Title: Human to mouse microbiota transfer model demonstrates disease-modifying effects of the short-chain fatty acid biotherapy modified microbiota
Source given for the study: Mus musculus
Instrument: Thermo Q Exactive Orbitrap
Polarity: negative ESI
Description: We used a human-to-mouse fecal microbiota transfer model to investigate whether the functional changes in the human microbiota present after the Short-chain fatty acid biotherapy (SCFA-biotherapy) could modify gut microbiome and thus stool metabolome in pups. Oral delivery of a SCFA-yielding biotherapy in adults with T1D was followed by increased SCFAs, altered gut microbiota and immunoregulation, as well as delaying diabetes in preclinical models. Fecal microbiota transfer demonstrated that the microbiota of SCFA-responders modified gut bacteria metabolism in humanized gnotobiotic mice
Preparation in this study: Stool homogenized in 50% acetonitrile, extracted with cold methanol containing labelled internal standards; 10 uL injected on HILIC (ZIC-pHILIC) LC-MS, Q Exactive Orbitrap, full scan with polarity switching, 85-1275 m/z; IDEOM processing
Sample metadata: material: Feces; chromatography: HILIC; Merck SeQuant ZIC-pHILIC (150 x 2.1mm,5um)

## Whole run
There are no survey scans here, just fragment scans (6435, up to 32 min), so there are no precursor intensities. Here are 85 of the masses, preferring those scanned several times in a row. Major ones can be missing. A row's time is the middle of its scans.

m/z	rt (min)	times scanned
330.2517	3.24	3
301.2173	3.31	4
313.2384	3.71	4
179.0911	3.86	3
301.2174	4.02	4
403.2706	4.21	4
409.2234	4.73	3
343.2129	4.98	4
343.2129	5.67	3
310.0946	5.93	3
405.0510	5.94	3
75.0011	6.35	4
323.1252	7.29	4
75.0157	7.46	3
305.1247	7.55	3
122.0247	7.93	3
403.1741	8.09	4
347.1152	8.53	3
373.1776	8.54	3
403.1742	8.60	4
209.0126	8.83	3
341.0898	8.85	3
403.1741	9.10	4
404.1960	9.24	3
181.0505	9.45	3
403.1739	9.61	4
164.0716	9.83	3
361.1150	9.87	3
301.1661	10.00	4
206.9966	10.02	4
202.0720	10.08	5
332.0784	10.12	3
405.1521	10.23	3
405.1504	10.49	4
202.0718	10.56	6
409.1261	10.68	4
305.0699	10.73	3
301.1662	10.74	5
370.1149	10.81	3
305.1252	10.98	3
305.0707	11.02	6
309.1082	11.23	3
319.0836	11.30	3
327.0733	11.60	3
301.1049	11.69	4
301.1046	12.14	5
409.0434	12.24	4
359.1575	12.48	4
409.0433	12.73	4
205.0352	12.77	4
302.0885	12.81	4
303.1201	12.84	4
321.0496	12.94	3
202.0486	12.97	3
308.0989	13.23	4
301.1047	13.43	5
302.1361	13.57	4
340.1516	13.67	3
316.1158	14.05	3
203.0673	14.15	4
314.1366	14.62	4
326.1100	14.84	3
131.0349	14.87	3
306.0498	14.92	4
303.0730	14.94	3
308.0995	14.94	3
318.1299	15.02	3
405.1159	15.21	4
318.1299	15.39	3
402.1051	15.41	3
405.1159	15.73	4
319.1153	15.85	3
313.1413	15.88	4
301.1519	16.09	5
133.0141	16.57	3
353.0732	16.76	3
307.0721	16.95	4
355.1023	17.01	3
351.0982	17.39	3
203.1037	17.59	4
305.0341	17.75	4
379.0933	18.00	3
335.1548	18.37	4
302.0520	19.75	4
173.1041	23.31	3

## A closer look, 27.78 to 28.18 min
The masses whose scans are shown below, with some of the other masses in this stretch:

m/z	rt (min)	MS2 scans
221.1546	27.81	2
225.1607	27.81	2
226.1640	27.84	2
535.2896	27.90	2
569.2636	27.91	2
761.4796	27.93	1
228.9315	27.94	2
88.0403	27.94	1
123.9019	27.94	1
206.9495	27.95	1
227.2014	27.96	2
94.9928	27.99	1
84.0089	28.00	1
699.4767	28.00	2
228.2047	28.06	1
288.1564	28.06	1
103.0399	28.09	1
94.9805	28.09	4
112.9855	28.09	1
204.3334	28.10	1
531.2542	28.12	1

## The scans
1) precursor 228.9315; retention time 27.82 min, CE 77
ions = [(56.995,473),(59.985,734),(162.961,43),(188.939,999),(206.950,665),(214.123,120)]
Reads as inorganic or metal-containing ion. Confidence 0.80. The spectrum may be mixed.

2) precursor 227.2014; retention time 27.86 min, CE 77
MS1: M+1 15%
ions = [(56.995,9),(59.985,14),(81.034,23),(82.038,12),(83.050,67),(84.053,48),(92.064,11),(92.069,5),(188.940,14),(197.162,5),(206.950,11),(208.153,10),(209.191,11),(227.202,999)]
Ion C14H27O2-, likely [M-H]- of C14H28O2; structure open.

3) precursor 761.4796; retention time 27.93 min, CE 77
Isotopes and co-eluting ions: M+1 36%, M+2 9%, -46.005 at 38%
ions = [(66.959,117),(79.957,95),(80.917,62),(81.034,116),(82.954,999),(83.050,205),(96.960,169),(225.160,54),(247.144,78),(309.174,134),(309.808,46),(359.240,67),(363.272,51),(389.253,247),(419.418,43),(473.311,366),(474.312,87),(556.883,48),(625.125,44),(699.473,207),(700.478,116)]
By mass alone: 83.050 C5H7O-, 81.034 C5H5O-.

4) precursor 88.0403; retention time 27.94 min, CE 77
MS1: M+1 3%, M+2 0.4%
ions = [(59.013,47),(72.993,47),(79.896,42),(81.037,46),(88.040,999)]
Ion C3H6NO2-, likely [M-H]- of C3H7NO2; structure open.

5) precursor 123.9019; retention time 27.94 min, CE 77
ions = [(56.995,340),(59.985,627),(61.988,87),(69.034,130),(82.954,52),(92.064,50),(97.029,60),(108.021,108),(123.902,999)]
Not annotated. The spectrum may be mixed.

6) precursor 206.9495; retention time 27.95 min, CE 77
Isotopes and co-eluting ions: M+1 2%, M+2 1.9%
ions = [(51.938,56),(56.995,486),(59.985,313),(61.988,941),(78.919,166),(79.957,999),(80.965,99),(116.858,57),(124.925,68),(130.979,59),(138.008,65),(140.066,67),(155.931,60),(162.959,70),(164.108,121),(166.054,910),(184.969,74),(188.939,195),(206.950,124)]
Losses from the precursor: H2O to 188.939.

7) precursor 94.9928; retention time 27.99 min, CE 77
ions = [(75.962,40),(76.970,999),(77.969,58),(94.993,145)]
Reads as inorganic or metal-containing ion. Confidence 0.80. The spectrum may be mixed.

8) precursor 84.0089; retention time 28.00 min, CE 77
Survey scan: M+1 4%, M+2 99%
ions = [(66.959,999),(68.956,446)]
Ion formula probably C3H2NO2-.

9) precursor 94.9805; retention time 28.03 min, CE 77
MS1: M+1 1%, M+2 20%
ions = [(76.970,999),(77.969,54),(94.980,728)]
Reads as inorganic or metal-containing ion. A better scan would help confirm this. Confidence 0.78.

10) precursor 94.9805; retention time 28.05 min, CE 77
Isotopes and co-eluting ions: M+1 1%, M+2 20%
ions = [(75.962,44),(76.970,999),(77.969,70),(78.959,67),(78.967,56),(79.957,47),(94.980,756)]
Reads as inorganic or metal-containing ion. Confidence 0.80.

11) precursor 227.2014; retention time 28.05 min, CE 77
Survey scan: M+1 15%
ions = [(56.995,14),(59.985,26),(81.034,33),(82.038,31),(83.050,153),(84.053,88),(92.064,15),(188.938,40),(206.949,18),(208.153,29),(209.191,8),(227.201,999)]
Ion C14H27O2-, likely [M-H]- of C14H28O2; structure open.

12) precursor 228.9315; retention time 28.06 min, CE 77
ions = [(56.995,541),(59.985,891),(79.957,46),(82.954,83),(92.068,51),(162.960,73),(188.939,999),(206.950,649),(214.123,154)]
Reads as inorganic or metal-containing ion. Confidence 0.80. The spectrum may be mixed.

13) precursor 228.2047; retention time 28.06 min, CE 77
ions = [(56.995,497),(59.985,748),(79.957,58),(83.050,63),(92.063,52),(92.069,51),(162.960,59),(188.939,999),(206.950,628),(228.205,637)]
The ion is C14H27O2-. The selected precursor is its M+1 isotope peak. The spectrum may be mixed.

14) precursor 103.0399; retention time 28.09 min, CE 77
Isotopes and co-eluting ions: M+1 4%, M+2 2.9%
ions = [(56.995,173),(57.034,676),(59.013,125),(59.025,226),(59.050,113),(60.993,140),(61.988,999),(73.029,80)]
The ion is C4H7O3-. Some main peaks are unassigned, so the spectrum may be mixed.

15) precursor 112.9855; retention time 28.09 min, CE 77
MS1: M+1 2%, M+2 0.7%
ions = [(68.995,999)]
[M-H]- of C2HF3O2; best candidate, uncertain: Trifluoroacetic acid, O=C(O)C(F)(F)F. Confidence 0.57. Likely class: Carboxylic acids and derivatives.
Peak assignments: m/z 68.995 CF3- loss of CO2
Chance of each structure for C2HF3O2 [M-H]-: Trifluoroacetic acid, O=C(O)C(F)(F)F 0.57 | 2,2-difluoro-2-hydroxyacetyl fluoride, O=C(F)C(O)(F)F 0.11 | 3,3,4-trifluorodioxetane, FC1OOC1(F)F 0.04 | other 0.28

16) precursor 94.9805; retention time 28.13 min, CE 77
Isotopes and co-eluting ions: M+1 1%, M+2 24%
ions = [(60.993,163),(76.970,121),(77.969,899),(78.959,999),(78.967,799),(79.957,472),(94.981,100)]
Reads as inorganic or metal-containing ion. Confidence 0.80.

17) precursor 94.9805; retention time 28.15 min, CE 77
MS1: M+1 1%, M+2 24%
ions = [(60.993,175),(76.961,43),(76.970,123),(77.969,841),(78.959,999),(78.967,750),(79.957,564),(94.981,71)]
Reads as inorganic or metal-containing ion. Confidence 0.80.

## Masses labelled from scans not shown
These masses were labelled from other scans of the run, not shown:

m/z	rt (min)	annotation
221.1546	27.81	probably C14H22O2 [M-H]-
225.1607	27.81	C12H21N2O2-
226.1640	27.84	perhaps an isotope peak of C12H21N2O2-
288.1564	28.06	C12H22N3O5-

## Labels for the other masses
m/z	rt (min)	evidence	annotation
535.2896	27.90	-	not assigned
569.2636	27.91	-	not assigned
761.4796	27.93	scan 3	not assigned
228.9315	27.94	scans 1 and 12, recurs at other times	probably an inorganic or metal-containing ion (perhaps background, or a peak's tail)
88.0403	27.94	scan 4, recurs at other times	probably C3H7NO2 [M-H]- (perhaps background, or a peak's tail)
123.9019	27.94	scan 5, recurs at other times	not assigned (perhaps background, or a peak's tail)
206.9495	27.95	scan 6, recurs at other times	not assigned (perhaps background, or a peak's tail)
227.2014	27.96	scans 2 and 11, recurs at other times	probably C14H28O2 [M-H]- (perhaps background, or a peak's tail)
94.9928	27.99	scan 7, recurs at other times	probably an inorganic or metal-containing ion (perhaps background, or a peak's tail)
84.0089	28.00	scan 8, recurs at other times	tentatively C3H2NO2- (perhaps background, or a peak's tail)
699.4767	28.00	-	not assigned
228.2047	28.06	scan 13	perhaps an isotope peak of C14H27O2-
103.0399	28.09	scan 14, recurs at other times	probably C4H7O3- (the spectrum may be mixed) (perhaps background, or a peak's tail)
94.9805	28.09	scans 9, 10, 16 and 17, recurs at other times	probably an inorganic or metal-containing ion (perhaps background, or a peak's tail)
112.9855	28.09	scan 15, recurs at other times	tentatively Trifluoroacetic acid, C2HF3O2 [M-H]-, usually a lab contaminant (perhaps background, or a peak's tail)
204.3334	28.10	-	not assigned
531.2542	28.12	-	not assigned